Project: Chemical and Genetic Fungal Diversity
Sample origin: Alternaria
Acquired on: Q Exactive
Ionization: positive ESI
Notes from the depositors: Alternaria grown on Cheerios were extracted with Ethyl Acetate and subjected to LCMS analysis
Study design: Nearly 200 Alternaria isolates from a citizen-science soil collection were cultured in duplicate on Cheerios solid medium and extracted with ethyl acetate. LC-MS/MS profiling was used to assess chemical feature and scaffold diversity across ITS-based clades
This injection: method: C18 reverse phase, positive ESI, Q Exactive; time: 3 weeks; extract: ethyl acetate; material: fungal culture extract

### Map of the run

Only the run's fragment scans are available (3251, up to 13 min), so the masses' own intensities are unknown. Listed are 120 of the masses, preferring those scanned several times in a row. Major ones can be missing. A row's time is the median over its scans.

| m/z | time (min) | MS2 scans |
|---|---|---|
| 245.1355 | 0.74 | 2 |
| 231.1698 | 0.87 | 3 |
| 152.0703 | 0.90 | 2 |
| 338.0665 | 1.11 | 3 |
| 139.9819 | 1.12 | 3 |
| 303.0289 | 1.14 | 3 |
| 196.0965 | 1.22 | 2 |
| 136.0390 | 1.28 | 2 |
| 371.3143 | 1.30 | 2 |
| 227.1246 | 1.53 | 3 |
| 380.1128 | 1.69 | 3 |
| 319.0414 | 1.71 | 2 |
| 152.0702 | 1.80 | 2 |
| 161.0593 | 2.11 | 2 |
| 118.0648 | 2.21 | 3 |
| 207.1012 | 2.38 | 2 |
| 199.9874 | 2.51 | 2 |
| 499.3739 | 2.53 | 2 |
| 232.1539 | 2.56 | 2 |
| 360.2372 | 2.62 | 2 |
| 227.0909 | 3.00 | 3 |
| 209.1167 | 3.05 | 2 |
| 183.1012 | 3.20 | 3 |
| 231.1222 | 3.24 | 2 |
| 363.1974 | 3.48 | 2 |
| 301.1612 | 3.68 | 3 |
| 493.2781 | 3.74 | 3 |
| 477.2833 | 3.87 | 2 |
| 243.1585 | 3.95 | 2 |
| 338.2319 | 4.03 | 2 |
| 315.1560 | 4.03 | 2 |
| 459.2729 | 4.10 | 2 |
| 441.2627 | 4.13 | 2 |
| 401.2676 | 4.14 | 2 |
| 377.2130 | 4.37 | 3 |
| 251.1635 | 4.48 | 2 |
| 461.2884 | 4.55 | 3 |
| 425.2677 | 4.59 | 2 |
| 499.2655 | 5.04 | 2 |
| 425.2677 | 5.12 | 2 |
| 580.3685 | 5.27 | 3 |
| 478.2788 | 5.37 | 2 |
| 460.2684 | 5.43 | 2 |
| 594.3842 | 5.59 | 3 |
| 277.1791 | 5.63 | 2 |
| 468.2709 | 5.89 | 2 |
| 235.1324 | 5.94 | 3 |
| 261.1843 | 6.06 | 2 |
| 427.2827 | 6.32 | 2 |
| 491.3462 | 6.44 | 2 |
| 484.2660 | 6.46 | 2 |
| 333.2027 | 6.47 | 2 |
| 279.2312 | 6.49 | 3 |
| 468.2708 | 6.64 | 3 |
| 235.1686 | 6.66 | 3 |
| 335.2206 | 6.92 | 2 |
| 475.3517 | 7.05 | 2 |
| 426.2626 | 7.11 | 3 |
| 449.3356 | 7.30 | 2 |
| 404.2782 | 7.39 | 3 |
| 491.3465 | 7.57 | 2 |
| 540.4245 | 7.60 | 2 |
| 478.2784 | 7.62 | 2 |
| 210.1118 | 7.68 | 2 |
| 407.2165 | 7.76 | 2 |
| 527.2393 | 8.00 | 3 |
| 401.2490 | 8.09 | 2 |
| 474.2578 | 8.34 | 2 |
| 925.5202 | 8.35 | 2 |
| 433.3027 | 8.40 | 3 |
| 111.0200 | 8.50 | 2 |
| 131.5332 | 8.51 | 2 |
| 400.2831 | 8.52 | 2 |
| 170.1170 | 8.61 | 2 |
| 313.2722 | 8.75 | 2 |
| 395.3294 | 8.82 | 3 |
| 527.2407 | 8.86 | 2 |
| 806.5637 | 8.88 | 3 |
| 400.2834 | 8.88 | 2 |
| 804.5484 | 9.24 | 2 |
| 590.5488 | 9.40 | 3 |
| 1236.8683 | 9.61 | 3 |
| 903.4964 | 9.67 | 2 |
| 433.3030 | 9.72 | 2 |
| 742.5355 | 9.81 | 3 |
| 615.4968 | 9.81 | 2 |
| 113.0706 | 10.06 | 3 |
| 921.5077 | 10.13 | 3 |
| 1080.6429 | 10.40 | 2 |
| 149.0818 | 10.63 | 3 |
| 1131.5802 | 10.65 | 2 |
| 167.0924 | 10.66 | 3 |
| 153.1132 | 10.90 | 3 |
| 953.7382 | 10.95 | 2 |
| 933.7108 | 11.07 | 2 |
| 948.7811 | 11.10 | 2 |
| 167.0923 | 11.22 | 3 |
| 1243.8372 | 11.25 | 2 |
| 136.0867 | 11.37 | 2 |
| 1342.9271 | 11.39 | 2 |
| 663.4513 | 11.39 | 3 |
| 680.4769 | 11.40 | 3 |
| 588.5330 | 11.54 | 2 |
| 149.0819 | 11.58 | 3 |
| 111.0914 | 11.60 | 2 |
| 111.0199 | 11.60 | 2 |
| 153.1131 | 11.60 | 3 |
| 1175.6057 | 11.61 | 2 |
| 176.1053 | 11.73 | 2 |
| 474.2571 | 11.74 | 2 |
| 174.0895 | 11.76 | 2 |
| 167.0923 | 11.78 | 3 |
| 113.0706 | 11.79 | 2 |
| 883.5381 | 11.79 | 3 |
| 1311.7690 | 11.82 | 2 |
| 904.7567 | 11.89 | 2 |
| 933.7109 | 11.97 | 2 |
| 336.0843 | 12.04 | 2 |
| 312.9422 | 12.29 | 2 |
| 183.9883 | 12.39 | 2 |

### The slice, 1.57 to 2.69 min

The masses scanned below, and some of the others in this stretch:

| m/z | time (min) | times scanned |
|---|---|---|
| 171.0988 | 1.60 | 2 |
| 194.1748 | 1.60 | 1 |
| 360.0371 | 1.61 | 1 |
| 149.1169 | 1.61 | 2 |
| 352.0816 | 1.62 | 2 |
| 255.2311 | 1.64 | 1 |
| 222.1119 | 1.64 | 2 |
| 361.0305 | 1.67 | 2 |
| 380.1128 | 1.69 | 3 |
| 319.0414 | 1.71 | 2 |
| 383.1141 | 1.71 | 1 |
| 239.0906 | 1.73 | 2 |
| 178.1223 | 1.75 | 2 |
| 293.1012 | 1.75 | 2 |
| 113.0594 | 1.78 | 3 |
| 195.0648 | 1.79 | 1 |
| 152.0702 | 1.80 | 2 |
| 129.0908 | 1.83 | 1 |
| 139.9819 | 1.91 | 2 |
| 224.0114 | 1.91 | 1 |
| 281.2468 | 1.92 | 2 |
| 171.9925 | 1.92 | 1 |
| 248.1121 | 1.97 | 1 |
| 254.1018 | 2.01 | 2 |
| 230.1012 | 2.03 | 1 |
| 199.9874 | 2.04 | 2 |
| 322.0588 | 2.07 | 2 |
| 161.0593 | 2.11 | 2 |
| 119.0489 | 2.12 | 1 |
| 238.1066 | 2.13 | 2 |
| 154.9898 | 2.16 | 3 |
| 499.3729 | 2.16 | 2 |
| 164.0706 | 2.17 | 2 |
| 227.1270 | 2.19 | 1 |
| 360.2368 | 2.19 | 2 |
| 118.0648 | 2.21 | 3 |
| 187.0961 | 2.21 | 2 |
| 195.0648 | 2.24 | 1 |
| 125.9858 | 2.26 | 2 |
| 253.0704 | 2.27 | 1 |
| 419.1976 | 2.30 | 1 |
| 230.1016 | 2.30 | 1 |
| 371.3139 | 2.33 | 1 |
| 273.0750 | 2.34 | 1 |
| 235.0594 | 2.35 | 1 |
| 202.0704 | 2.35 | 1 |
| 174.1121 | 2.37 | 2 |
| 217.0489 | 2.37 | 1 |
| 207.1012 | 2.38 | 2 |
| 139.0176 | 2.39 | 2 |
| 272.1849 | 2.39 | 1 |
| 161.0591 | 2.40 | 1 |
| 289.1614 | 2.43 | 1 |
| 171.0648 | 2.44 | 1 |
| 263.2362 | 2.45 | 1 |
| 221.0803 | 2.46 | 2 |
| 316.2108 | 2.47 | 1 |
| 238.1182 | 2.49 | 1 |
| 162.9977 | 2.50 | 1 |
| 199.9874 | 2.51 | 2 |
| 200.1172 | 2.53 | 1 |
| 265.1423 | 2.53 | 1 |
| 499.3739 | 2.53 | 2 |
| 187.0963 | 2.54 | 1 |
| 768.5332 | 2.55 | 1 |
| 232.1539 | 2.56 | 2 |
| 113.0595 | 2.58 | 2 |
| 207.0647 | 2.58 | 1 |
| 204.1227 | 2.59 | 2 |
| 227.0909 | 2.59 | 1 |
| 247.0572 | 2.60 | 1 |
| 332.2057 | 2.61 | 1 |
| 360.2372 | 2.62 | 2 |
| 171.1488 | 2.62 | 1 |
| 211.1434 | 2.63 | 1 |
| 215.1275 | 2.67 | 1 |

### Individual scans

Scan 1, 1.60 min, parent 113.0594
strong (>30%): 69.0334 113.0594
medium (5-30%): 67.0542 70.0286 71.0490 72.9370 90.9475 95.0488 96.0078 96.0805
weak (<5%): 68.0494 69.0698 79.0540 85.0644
The ion is C6H9O2+.
Peaks:
  67.0542 = C5H7+
  69.0334 = C4H5O+
  69.0698 = C5H9+
  71.0490 = C4H7O+
  85.0644 = C5H9O+
  95.0488 = C6H7O+
  113.0594 = precursor
Ranked candidates for C6H10O3 [M+H-H2O]+:
  (Hydroxyethyl)methacrylate, C=C(C)C(=O)OCCO, p=0.14
  not listed, p=0.86

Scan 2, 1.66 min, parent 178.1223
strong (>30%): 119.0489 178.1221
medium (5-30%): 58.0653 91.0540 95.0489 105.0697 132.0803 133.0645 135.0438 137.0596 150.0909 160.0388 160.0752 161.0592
The ion is C11H16NO+.
Peaks:
  58.0653 = C3H8N+
  91.0540 = C7H7+
  95.0489 = C6H7O+
  105.0697 = C8H9+
  119.0489 = C8H7O+
  132.0803 = C9H10N+
  133.0645 = C9H9O+
  150.0909 = C9H12NO+
  178.1221 = precursor
Ranked candidates for C11H16NO [M]+:
  (2-formylphenyl)methyl-trimethylazanium, C[N+](C)(C)Cc1ccccc1C=O, p=0.25
  trimethyl(phenacyl)azanium, C[N+](C)(C)CC(=O)c1ccccc1, p=0.04
  (3-formylphenyl)methyl-trimethylazanium, C[N+](C)(C)Cc1cccc(C=O)c1, p=0.03
  not listed, p=0.68

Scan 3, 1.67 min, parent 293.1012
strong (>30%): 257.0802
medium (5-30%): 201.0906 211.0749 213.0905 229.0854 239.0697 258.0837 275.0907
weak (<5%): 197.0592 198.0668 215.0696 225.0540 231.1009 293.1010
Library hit: Altenuene; C15H16O6; [M+H]+; COc1cc(O)c2c(c1)C1=CC(O)C(O)CC1(C)OC2=O.
Peaks:
  197.0592 = C13H9O2+
  201.0906 = C13H13O2+
  211.0749 = C14H11O2+
  213.0905 = C14H13O2+
  215.0696 = C13H11O3+
  225.0540 = C14H9O3+
  229.0854 = C14H13O3+
  231.1009 = C14H15O3+
  239.0697 = C15H11O3+
  257.0802 = C15H13O4+
  275.0907 = C15H15O5+
  293.1010 = precursor

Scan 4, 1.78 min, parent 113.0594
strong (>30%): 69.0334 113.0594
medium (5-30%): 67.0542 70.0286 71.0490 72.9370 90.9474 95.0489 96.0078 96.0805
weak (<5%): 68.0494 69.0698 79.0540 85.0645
The ion is C6H9O2+.
Peaks:
  67.0542 = C5H7+
  69.0334 = C4H5O+
  69.0698 = C5H9+
  71.0490 = C4H7O+
  85.0645 = C5H9O+
  95.0489 = C6H7O+
  113.0594 = precursor
Ranked candidates for C6H10O3 [M+H-H2O]+:
  (Hydroxyethyl)methacrylate, C=C(C)C(=O)OCCO, p=0.14
  not listed, p=0.86

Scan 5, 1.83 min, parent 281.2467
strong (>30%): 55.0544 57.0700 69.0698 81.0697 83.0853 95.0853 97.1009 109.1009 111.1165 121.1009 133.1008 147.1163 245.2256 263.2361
The ion is C18H33O2+.
Peaks:
  55.0544 = C4H7+
  57.0700 = C4H9+
  69.0698 = C5H9+
  81.0697 = C6H9+
  83.0853 = C6H11+
  95.0853 = C7H11+
  97.1009 = C7H13+
  109.1009 = C8H13+
  111.1165 = C8H15+
  121.1009 = C9H13+
  133.1008 = C10H13+
  147.1163 = C11H15+
  245.2256 = C18H29+
  263.2361 = C18H31O+

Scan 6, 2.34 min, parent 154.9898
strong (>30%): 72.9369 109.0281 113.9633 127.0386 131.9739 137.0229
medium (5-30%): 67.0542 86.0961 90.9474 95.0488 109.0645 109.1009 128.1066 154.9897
Likely iron adduct ion: FeC4H7N2O+.

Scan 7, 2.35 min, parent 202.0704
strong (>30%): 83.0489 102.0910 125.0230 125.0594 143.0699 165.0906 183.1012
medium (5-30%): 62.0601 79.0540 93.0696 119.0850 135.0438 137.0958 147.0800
Ion formula probably C8H12NO5+.
Peaks:
  79.0540 = C6H7+
  83.0489 = C5H7O+
  93.0696 = C7H9+
  125.0230 = C6H5O3+
  125.0594 = C7H9O2+
  143.0699 = C7H11O3+

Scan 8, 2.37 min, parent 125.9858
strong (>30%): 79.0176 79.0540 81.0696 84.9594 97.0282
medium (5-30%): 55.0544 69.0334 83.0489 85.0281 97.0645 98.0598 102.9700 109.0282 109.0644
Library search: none. No confident formula. By mass alone: 79.0176 C5H3O+.

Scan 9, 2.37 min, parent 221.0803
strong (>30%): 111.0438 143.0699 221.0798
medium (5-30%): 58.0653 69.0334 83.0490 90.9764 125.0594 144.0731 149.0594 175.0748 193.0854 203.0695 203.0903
The ion is C12H13O4+.
Peaks:
  69.0334 = C4H5O+
  83.0490 = C5H7O+
  111.0438 = C6H7O2+
  125.0594 = C7H9O2+
  149.0594 = C9H9O2+
  175.0748 = C11H11O2+
  193.0854 = C11H13O3+
  203.0695 = C12H11O3+
  221.0798 = precursor

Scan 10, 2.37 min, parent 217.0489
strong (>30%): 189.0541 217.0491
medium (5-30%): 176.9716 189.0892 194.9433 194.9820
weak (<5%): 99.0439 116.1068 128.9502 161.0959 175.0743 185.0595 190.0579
Ion formula probably C12H9O4+.
Peaks:
  189.0541 = C11H9O3+
  217.0491 = precursor

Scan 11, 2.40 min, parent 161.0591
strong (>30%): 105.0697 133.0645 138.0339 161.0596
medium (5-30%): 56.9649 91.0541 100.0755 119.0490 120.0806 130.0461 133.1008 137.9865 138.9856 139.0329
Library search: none. No confident formula. Mass differences fit CO to 133.0645, C2H2O to 119.0490. By mass alone: 105.0697 C8H9+, 100.0755 C5H10NO+, 91.0541 C7H7+. Commonly read as 91.0541 (benzyl or tropylium), though other structures fit.

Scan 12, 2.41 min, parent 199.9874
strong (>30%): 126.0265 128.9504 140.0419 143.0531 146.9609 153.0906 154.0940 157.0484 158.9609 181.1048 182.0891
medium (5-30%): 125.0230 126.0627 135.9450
Likely iron adduct ion: FeC5H8N2O3+. A better scan would help confirm this.

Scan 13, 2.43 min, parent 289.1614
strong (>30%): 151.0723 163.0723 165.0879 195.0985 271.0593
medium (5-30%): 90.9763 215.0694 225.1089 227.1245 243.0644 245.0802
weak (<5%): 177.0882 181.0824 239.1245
Ion C10H21N6O4+, likely [M+H]+ of C10H20N6O4; structure open.

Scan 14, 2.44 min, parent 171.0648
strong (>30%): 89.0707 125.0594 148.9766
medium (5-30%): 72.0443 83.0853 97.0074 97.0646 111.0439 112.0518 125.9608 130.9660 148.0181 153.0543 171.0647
Ion C8H11O4+, likely [M+H]+ of C8H10O4; structure open.

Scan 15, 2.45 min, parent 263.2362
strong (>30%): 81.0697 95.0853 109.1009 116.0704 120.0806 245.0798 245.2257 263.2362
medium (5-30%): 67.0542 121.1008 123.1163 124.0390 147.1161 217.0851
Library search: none. No confident formula. Mass differences fit H2O to 245.2257. By mass alone: 147.1161 C11H15+, 123.1163 C9H15+, 121.1008 C9H13+, 109.1009 C8H13+, 95.0853 C7H11+, 81.0697 C6H9+, 67.0542 C5H7+.

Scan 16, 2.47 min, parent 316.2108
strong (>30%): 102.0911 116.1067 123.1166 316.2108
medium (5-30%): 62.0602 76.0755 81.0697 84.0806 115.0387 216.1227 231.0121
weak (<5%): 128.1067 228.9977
Tentatively COC(=O)CCC(=O)OCCN1C(C)(C)CC(O)CC1(C)C or a related isomer (C16H29NO5, [M+H]+).
Peaks:
  62.0602 = C2H8NO+
  76.0755 = C3H10NO+
  81.0697 = C6H9+
  84.0806 = C5H10N+
  102.0911 = C5H12NO+
  115.0387 = C5H7O3+
  116.1067 = C6H14NO+
  123.1166 = C9H15+
  216.1227 = C10H18NO4+
  316.2108 = precursor
Ranked candidates for C16H29NO5 [M+H]+:
  COC(=O)CCC(=O)OCCN1C(C)(C)CC(O)CC1(C)C, p=0.21
  C=C(CC(=O)OC)OOCCN1C(C)(C)CC(O)CC1(C)C, p=0.06
  COC(=O)CCC(=O)OCCN1C(C)(C)CCC(O)C1(C)C, p=0.05
  COC(=O)CCC(=O)OC1CC(C)(C)N(CCO)C(C)(C)C1 (in silico), p=0.03
  not listed, p=0.65

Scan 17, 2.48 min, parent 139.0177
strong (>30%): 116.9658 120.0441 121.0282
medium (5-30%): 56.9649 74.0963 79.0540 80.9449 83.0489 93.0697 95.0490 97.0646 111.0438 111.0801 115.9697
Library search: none. No confident formula.

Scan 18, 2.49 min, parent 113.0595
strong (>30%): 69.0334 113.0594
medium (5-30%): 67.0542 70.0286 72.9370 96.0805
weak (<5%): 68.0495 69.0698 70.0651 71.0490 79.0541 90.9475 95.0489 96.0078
Tentatively (Hydroxyethyl)methacrylate, C=C(C)C(=O)OCCO (C6H10O3, [M+H-H2O]+).
Peaks:
  67.0542 = C5H7+
  69.0334 = C4H5O+
  69.0698 = C5H9+
  71.0490 = C4H7O+
  95.0489 = C6H7O+
  113.0594 = precursor
Ranked candidates for C6H10O3 [M+H-H2O]+:
  (Hydroxyethyl)methacrylate, C=C(C)C(=O)OCCO, p=0.66
  not listed, p=0.34

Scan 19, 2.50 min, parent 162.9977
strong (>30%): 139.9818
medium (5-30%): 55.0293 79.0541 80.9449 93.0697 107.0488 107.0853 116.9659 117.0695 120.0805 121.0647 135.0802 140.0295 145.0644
Likely inorganic or metal-containing ion. A better scan would help confirm this.

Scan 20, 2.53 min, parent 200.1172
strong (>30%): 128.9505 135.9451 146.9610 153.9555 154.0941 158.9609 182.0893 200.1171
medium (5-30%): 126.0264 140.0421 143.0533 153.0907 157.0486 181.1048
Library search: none. No confident formula. By mass alone: 153.0907 C9H13O2+.

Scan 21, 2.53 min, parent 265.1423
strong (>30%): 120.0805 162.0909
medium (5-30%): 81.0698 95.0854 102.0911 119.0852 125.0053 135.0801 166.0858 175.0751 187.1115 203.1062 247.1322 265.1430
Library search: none. No confident formula. Mass differences fit H2O to 247.1322, C6H10O4 to 119.0852. By mass alone: 135.0801 C9H11O+, 120.0805 C8H10N+, 119.0852 C9H11+, 102.0911 C5H12NO+, 95.0854 C7H11+, 81.0698 C6H9+. Commonly read as 120.0805 (phenylalanine immonium), though other structures fit.

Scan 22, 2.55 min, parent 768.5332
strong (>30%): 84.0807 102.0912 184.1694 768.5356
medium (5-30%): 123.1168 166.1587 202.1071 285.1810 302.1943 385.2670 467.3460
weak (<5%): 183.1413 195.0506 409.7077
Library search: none. No confident formula. By mass alone: 166.1587 C11H20N+, 123.1168 C9H15+, 102.0912 C5H12NO+, 84.0807 C5H10N+. Commonly read as 84.0807 (lysine or pipecolate immonium), though other structures fit.

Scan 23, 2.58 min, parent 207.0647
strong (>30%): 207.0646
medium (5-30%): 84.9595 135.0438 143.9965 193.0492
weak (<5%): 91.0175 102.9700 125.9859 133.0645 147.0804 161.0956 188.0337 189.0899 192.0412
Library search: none. No confident formula. Mass differences fit C2H2O3 to 133.0645.

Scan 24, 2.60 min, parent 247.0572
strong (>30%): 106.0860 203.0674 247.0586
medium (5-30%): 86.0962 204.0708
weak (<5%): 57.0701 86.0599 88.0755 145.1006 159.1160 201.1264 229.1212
Ion C11H12NaO5+, likely [M+Na]+ of C11H12O5; structure open. This ion alone may not settle the call.
Peaks:
  203.0674 = C10H12NaO3+
  247.0586 = precursor

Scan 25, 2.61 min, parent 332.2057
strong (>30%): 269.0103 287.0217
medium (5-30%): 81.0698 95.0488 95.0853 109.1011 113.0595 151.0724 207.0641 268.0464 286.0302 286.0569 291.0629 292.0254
Ion formula probably C16H30NO6+. A better scan would help confirm this. Much of the strong signal is not assigned to this ion.

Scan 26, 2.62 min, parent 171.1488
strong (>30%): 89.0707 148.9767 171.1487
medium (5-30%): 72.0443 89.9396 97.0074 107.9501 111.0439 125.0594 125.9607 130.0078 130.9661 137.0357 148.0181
The ion is C9H19N2O+. A better scan would help confirm this. Much of the strong signal is not assigned to this ion.

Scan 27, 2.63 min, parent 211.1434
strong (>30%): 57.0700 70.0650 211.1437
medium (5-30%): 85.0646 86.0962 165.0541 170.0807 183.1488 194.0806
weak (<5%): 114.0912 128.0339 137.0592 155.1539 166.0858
Tentatively Cyclo(proline-leucine), CC(C)CC1NC(=O)C2CCCN2C1=O or a related isomer (C11H18N2O2, [M+H]+).
Peaks:
  57.0700 = C4H9+
  70.0650 = C4H8N+
  85.0646 = C5H9O+
  86.0962 = C5H12N+
  114.0912 = C6H12NO+
  137.0592 = C8H9O2+
  155.1539 = C9H19N2+
  166.0858 = C9H12NO2+
  183.1488 = C10H19N2O+
  211.1437 = precursor
Ranked candidates for C11H18N2O2 [M+H]+:
  Cyclo(proline-leucine), CC(C)CC1NC(=O)C2CCCN2C1=O, p=0.38
  not listed, p=0.62

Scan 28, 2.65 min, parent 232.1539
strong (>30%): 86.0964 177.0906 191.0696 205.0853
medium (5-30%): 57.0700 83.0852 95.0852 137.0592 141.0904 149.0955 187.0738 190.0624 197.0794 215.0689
Ion formula probably C11H22NO4+. A better scan would help confirm this. Much of the strong signal is not assigned to this ion.

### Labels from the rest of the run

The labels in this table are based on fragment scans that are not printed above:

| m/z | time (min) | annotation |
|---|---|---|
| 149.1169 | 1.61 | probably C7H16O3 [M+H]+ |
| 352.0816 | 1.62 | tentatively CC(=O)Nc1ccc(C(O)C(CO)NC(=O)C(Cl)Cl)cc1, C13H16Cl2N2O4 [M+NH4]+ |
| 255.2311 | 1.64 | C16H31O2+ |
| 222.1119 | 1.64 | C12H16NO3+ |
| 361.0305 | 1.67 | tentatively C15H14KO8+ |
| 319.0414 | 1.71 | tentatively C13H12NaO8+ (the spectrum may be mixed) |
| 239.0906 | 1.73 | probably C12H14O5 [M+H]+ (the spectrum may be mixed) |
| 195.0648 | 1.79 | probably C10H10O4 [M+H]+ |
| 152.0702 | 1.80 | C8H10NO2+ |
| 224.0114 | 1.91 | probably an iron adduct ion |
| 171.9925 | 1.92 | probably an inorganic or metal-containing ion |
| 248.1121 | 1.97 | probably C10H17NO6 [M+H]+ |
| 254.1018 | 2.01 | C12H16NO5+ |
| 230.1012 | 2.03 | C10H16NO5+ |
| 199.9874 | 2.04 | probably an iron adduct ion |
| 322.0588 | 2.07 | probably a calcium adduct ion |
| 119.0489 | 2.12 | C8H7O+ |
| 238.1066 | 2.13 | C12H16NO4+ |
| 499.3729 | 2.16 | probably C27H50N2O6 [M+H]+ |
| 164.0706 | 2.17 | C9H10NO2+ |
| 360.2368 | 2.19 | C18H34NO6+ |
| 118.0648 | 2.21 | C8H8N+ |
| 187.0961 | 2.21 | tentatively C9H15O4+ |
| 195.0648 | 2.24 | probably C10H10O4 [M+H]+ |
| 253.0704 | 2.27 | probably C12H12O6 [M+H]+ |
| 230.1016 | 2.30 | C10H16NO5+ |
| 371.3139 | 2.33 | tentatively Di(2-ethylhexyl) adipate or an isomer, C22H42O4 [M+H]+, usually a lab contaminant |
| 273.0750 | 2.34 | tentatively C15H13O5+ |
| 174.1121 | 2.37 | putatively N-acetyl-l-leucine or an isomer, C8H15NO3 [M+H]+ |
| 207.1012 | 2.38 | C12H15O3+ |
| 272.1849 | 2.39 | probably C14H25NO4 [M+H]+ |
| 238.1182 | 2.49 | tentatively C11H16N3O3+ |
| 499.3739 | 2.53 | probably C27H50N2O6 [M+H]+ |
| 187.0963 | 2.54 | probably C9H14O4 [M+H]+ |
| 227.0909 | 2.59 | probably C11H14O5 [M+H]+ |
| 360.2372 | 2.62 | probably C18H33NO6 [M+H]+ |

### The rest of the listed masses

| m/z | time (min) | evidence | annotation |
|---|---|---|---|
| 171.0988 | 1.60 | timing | probably [M+Na]+ of the molecule that gives 149.1169 (C7H16O3) |
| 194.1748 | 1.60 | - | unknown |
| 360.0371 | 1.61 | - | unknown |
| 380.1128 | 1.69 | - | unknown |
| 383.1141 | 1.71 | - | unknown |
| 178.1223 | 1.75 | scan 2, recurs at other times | C11H16NO+ (perhaps background, or a peak's tail) |
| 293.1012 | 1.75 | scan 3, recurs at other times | putatively Altenuene, C15H16O6 [M+H]+ (perhaps background, or a peak's tail) |
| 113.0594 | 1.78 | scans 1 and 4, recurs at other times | C6H9O2+ (perhaps background, or a peak's tail) |
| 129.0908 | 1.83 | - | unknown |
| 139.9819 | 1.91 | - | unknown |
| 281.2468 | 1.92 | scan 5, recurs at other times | C18H33O2+ (perhaps background, or a peak's tail) |
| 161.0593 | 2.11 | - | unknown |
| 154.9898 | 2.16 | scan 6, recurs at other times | probably an iron adduct ion (perhaps background, or a peak's tail) |
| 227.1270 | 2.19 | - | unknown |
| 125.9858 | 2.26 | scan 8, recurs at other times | unknown (perhaps background, or a peak's tail) |
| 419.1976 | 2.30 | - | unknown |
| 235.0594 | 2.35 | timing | probably [M+H-H2O]+ of the molecule that gives 253.0704 (C12H12O6) |
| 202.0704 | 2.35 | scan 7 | tentatively C8H12NO5+ |
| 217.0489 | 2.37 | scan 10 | tentatively C12H9O4+ |
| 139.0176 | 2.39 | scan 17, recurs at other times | unknown (perhaps background, or a peak's tail) |
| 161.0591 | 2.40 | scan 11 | unknown |
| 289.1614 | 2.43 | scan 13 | probably C10H20N6O4 [M+H]+ |
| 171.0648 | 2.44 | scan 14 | probably C8H10O4 [M+H]+ |
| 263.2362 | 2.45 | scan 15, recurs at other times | unknown (perhaps background, or a peak's tail) |
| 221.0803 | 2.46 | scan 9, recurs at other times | C12H13O4+ (perhaps background, or a peak's tail) |
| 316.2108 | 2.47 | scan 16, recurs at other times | tentatively COC(=O)CCC(=O)OCCN1C(C)(C)CC(O)CC1(C)C or an isomer, C16H29NO5 [M+H]+, usually a lab contaminant (perhaps background, or a peak's tail) |
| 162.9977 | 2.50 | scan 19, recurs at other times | probably an inorganic or metal-containing ion (perhaps background, or a peak's tail) |
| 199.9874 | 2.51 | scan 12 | probably an iron adduct ion |
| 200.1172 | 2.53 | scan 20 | unknown |
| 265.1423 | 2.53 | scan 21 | unknown |
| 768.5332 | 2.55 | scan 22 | unknown |
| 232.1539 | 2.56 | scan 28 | tentatively C11H22NO4+ (the spectrum may be mixed) |
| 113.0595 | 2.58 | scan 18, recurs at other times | tentatively (Hydroxyethyl)methacrylate, C6H10O3 [M+H-H2O]+, usually a lab contaminant (perhaps background, or a peak's tail) |
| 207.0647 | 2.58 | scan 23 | unknown |
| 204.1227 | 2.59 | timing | probably [M+NH4]+ of the molecule that gives 187.0963 (C9H14O4) |
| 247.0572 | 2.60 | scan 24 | probably C11H12O5 [M+Na]+ |
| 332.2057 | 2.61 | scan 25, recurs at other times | tentatively C16H30NO6+ (the spectrum may be mixed) (perhaps background, or a peak's tail) |
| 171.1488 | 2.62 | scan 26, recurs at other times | probably C9H19N2O+ (the spectrum may be mixed) (perhaps background, or a peak's tail) |
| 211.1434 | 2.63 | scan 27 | tentatively Cyclo(proline-leucine) or an isomer, C11H18N2O2 [M+H]+ |
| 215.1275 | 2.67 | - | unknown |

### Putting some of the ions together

- At 1.61 min, 2 masses probably come from one molecule, C7H16O3: 149.1169 [M+H]+ and 171.0988 [M+Na]+.
- At 2.27 min, 2 masses probably come from one molecule, C12H12O6: 253.0704 [M+H]+ and 235.0594 [M+H-H2O]+.
- At 2.54 min, 2 masses probably come from one molecule, C9H14O4: 187.0963 [M+H]+ and 204.1227 [M+NH4]+.